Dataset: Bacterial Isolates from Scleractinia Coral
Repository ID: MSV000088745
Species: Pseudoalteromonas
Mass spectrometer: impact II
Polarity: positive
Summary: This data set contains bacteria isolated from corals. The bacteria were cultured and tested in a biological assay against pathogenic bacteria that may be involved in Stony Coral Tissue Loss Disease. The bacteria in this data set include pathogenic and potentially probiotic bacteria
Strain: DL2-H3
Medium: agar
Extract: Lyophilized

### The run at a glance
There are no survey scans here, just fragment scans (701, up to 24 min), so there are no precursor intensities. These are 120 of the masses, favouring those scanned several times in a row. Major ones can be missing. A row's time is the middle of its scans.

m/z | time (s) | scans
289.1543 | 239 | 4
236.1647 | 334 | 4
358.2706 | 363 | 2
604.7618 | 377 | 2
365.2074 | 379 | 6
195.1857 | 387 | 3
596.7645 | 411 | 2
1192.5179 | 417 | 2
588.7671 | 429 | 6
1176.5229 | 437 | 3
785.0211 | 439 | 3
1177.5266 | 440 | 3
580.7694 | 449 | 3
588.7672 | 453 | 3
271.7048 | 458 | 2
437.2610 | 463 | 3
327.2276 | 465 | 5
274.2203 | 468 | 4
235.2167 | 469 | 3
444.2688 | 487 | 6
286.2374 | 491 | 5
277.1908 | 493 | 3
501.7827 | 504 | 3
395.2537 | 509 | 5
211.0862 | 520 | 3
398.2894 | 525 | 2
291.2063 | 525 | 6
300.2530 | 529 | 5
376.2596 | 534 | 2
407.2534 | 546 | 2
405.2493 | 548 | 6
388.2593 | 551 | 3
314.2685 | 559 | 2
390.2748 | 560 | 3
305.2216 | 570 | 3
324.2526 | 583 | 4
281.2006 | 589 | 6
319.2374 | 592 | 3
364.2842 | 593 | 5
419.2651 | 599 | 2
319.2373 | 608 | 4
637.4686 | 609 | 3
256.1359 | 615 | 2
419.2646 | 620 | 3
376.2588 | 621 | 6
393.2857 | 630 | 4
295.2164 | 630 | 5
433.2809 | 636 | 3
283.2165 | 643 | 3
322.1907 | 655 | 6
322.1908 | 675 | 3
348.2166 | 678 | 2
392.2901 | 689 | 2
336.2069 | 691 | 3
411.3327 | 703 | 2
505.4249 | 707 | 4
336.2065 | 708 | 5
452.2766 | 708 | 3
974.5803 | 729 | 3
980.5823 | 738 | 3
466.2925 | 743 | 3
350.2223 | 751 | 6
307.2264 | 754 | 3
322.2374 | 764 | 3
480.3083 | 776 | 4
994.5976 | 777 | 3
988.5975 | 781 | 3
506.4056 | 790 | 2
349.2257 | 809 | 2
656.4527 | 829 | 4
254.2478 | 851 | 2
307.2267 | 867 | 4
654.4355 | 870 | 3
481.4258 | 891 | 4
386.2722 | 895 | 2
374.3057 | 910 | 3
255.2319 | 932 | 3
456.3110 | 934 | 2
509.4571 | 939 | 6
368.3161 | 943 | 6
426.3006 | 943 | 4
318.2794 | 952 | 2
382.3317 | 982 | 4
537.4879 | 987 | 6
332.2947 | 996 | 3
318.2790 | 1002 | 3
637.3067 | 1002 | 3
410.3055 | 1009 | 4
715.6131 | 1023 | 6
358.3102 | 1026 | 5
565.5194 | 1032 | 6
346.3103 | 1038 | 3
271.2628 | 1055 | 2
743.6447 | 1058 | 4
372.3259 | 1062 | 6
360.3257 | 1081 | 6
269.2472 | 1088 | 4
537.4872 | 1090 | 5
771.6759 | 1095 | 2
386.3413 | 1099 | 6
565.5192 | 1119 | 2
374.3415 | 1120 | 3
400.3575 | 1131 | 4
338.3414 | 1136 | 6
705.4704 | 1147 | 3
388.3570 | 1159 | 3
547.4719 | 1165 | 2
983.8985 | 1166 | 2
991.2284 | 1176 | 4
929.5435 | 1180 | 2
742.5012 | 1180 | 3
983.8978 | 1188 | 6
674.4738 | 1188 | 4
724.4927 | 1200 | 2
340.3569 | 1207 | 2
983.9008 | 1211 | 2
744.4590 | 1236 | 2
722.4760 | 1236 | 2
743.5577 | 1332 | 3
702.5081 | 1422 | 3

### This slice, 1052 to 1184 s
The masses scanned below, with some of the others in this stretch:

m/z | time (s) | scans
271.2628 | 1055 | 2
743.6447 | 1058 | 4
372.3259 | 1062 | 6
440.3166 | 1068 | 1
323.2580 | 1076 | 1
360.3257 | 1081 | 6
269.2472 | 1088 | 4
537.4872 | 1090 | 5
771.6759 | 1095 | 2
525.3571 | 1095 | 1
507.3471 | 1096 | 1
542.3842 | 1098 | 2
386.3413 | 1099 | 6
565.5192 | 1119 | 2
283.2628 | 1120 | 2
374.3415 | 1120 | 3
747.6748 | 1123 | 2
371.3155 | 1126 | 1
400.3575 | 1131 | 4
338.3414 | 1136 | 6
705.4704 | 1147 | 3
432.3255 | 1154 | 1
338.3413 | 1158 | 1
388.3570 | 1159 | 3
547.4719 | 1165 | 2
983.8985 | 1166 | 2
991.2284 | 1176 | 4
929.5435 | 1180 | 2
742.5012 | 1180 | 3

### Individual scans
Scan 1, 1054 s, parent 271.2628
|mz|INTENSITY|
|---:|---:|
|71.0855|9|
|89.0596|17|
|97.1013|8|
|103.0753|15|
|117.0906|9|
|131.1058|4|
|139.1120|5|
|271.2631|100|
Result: Peaks explained: 117.0906 C6H13O2+, 103.0753 C5H11O2+. C17H35O2+; most likely C17H34O2 as [M+H]+. No structure assigned. Confidence 0.95.
Structure candidates for C17H34O2 [M+H]+, most likely first:
- FA 17:0, CCCCCCCCCCCCCCCCC(=O)O: 21%
- Ethyl pentadecanoate, CCCCCCCCCCCCCCC(=O)OCC: 8%
- not listed: 71%

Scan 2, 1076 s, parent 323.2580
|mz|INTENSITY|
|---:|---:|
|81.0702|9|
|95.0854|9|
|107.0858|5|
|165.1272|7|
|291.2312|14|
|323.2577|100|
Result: Assigned ions: 291.2312 C19H31O2+, 81.0702 C6H9+. C20H35O3+; most likely C20H34O3 as [M+H]+. No structure assigned. Confidence 0.73.
Structure candidates for C20H34O3 [M+H]+, most likely first:
- methyl 8-(5-hexyl-4-methylfuran-2-yl)octanoate, CCCCCCc1oc(CCCCCCCC(=O)OC)cc1C: 6%
- methyl 8-(5-hexyl-3-methylfuran-2-yl)octanoate, CCCCCCc1cc(C)c(CCCCCCCC(=O)OC)o1: 4%
- not listed: 90%

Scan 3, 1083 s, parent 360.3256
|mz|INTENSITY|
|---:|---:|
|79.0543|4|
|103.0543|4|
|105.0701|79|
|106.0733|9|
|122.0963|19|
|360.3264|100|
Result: Fragments: 122.0963 C8H12N+, 105.0701 C8H9+, 103.0543 C8H7+. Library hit: C16 0 N-Acyl 2-phenylethylamine; C24H41NO; [M+H]+; CCCCCCCCCCCCCCCC(=O)NCCc1ccccc1. Chain, branch and double-bond positions are not determined.

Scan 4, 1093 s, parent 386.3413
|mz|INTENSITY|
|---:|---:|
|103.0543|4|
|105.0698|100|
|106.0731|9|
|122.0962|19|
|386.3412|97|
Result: Peaks explained: 122.0962 C8H12N+, 105.0698 C8H9+, 103.0543 C8H7+. The ion is C26H44NO+. Confidence 1.00.

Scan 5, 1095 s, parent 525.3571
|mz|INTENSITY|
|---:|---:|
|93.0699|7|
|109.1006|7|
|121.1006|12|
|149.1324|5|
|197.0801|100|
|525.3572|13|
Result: Best ion formula, uncertain: C33H49O5+. This ion alone may not settle the call. Confidence 0.79.

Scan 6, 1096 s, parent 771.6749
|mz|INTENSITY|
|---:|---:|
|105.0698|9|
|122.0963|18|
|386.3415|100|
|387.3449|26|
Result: Fragment formulas: 386.3415 C26H44NO+, 122.0963 C8H12N+, 105.0698 C8H9+. The ion is C52H87N2O2+. Confidence 0.97.

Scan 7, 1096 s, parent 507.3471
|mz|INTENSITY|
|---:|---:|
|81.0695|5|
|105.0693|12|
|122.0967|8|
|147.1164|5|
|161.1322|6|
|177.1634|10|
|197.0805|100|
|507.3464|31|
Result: Small ions: 161.1322 C12H17+, 147.1164 C11H15+, 122.0967 C8H12N+, 105.0693 C8H9+, 81.0695 C6H9+. No confident formula. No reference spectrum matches.

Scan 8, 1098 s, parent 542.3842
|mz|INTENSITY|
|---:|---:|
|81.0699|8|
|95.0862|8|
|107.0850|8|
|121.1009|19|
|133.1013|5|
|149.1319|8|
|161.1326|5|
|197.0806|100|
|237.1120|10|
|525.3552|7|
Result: Fragment formulas: 237.1120 C13H17O4+, 197.0806 C10H13O4+, 121.1009 C9H13+. C33H52NO5+; most likely C33H48O5 as [M+NH4]+. No structure assigned. Confidence 0.73.

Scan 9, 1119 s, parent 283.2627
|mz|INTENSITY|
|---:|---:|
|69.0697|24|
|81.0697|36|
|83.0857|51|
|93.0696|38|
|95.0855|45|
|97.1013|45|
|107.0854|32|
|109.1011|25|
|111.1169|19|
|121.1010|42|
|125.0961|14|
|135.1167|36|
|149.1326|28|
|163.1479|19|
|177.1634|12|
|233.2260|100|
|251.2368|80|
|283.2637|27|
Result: Peaks explained: 251.2368 C17H31O+, 233.2260 C17H29+, 95.0855 C7H11+, 83.0857 C6H11+. The ion is C18H35O2+. Confidence 1.00.

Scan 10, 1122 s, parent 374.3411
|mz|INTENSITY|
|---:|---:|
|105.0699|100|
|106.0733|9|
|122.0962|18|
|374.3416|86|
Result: Assigned product ions: 122.0962 C8H12N+, 105.0699 C8H9+. The ion is C25H44NO+. Confidence 1.00. Class: Fatty Acyls.

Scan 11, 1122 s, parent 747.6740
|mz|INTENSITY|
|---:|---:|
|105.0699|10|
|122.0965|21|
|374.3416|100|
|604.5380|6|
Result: Assigned ions: 374.3416 C25H44NO+, 122.0965 C8H12N+, 105.0699 C8H9+. The ion is C50H87N2O2+. Confidence 0.99.

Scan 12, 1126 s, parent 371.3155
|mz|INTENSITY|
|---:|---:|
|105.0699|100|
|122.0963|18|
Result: [M+H]+ of C22H42O4; best candidate, uncertain: Di(2-ethylhexyl) adipate, CCCCC(CC)COC(=O)CCCCC(=O)OCC(CC)CCCC. A better scan would help confirm this. Confidence 0.66.
Structure candidates for C22H42O4 [M+H]+, most likely first:
- Di(2-ethylhexyl) adipate, CCCCC(CC)COC(=O)CCCCC(=O)OCC(CC)CCCC: 66%
- bis(2,2,4-trimethylpentyl) hexanedioate, CC(C)CC(C)(C)COC(=O)CCCCC(=O)OCC(C)(C)CC(C)C: 4%
- Dioctyl adipate, CCCCCCCCOC(=O)CCCCC(=O)OCCCCCCCC: 3%
- not listed: 27%

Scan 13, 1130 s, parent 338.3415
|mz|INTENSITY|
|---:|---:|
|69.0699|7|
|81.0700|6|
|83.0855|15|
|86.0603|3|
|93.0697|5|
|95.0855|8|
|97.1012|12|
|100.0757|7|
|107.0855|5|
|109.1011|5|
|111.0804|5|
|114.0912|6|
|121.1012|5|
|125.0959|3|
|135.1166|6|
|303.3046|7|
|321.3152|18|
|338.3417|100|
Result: Precursor loses NH3 to 321.3152, H2O + NH3 to 303.3046. Fragments: 321.3152 C22H41O+, 97.1012 C7H13+, 95.0855 C7H11+, 83.0855 C6H11+. C22H44NO+; most likely C22H43NO as [M+H]+. No structure assigned. Confidence 0.94.

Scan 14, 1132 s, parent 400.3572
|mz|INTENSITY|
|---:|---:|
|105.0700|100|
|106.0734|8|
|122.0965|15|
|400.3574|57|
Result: Fragment formulas: 122.0965 C8H12N+, 105.0700 C8H9+. C27H46NO+; most likely C27H45NO as [M+H]+. No structure assigned. Confidence 0.95.

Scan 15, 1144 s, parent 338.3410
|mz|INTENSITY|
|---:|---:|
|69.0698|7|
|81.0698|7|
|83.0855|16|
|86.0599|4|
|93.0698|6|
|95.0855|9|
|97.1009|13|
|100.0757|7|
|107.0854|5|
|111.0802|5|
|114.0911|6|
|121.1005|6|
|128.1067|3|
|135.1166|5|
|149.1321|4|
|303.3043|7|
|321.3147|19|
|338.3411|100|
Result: Precursor loses NH3 to 321.3147, H2O + NH3 to 303.3043. Assigned product ions: 321.3147 C22H41O+, 97.1009 C7H13+, 83.0855 C6H11+. C22H44NO+; most likely C22H43NO as [M+H]+. No structure assigned. Confidence 0.94. Class: Fatty Acyls.

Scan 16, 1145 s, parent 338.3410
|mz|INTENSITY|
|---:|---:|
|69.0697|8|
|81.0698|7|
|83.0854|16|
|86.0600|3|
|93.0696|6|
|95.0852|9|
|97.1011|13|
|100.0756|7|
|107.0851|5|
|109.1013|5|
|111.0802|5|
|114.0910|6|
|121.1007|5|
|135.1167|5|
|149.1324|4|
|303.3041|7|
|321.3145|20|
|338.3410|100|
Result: Precursor loses NH3 to 321.3145, H2O + NH3 to 303.3041. Peaks explained: 321.3145 C22H41O+, 83.0854 C6H11+. C22H44NO+; most likely C22H43NO as [M+H]+. No structure assigned. Confidence 0.94. Class: Fatty Acyls.

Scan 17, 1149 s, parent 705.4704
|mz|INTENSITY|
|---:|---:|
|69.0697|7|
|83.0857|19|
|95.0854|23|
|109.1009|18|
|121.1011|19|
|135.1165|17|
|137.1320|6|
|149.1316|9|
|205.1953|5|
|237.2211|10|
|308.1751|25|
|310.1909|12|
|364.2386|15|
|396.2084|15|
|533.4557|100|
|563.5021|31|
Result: Peaks explained: 563.5021 C36H67O4+, 533.4557 C34H61O4+, 95.0854 C7H11+. C37H70O10P+; most likely C37H69O10P as [M+H]+. No structure assigned. Confidence 0.92. Class: Glycerophospholipids.

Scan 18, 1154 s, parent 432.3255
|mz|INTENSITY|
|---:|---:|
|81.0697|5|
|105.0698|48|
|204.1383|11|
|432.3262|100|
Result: Assigned ions: 204.1383 C13H18NO+, 105.0698 C8H9+, 81.0697 C6H9+. Best ion formula, uncertain: C30H42NO+. Confidence 0.82.

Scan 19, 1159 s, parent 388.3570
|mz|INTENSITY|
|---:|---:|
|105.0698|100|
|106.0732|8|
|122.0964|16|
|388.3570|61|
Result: Peaks explained: 122.0964 C8H12N+, 105.0698 C8H9+. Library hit: CCCCCCCCCCCCCCCCCC(=O)NCCc1ccccc1; C26H45NO; [M+H]+. The spectrum does not place double bonds or branches.

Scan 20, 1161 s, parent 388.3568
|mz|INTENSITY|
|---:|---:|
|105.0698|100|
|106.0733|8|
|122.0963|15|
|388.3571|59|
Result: Fragments: 122.0963 C8H12N+, 105.0698 C8H9+. [M+H]+ of C26H45NO; a weak lead is N-(2-phenylethyl)octadecanamide, CCCCCCCCCCCCCCCCCC(=O)NCCc1ccccc1 or something close to it. The candidate was generated in silico. Confidence 0.67.

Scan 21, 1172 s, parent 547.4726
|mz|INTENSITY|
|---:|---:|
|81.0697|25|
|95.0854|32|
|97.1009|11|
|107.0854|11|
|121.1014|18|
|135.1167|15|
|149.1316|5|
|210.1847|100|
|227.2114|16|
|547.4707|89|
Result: Small ions: 135.1167 C10H15+, 121.1014 C9H13+, 107.0854 C8H11+, 95.0854 C7H11+, 81.0697 C6H9+. Formula candidates: C36H59N4+ 0.10. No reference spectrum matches.

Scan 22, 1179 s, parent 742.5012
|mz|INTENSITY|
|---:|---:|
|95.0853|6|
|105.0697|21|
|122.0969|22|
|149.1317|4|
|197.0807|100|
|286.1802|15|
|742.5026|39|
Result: Formula candidates: C40H73NO9P+ 0.85. The first would be C40H72NO9P as [M+H]+. Assuming C40H73NO9P+: assigned product ions: 197.0807 C10H13O4+, 122.0969 C8H12N+, 105.0697 C8H9+. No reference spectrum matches.

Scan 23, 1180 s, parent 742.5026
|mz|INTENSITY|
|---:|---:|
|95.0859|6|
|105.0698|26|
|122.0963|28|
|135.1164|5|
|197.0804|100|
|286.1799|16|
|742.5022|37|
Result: Small ions: 122.0963 C8H12N+, 105.0698 C8H9+, 95.0859 C7H11+. Formula candidates: C40H73NO9P+ 0.43; C47H68NO6+ 0.28. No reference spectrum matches.

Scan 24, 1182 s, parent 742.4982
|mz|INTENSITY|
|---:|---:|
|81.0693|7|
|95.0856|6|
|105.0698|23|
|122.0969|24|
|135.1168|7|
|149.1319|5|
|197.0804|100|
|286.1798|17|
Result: Small ions: 135.1168 C10H15+, 122.0969 C8H12N+, 105.0698 C8H9+, 95.0856 C7H11+, 81.0693 C6H9+. Formula candidates: C40H73NO9P+ 0.17. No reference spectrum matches.

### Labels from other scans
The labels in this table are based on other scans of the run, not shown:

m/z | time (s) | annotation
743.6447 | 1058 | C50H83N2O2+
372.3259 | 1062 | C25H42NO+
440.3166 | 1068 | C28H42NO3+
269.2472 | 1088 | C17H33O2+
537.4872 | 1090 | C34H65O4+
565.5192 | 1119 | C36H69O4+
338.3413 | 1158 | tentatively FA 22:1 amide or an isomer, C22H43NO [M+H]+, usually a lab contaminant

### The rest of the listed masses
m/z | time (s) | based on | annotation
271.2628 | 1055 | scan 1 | probably C17H34O2 [M+H]+
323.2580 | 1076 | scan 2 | probably C20H34O3 [M+H]+
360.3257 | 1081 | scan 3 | putatively C16 0 N-Acyl 2-phenylethylamine or an isomer, C24H41NO [M+H]+
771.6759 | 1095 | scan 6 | C52H87N2O2+
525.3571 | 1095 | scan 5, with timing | probably [M+H]+ of the molecule that gives 542.3842 (C33H48O5)
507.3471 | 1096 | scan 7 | unknown
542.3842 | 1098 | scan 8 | probably C33H48O5 [M+NH4]+
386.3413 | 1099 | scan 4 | C26H44NO+
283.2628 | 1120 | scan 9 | C18H35O2+
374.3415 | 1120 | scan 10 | C25H44NO+
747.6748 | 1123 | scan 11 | C50H87N2O2+
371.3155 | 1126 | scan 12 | tentatively Di(2-ethylhexyl) adipate, C22H42O4 [M+H]+, usually a lab contaminant
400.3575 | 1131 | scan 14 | probably C27H45NO [M+H]+
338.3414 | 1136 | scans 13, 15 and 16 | probably C22H43NO [M+H]+
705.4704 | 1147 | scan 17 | probably C37H69O10P [M+H]+
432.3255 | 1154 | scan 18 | tentatively C30H42NO+
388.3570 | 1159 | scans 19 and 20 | putatively CCCCCCCCCCCCCCCCCC(=O)NCCc1ccccc1 or an isomer, C26H45NO [M+H]+
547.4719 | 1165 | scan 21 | unknown
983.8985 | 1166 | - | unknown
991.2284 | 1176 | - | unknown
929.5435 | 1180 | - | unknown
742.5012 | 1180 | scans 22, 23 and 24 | unknown

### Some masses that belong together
- At 1098 s, 2 masses probably come from one molecule, C33H48O5: 542.3842 [M+NH4]+ and 525.3571 [M+H]+.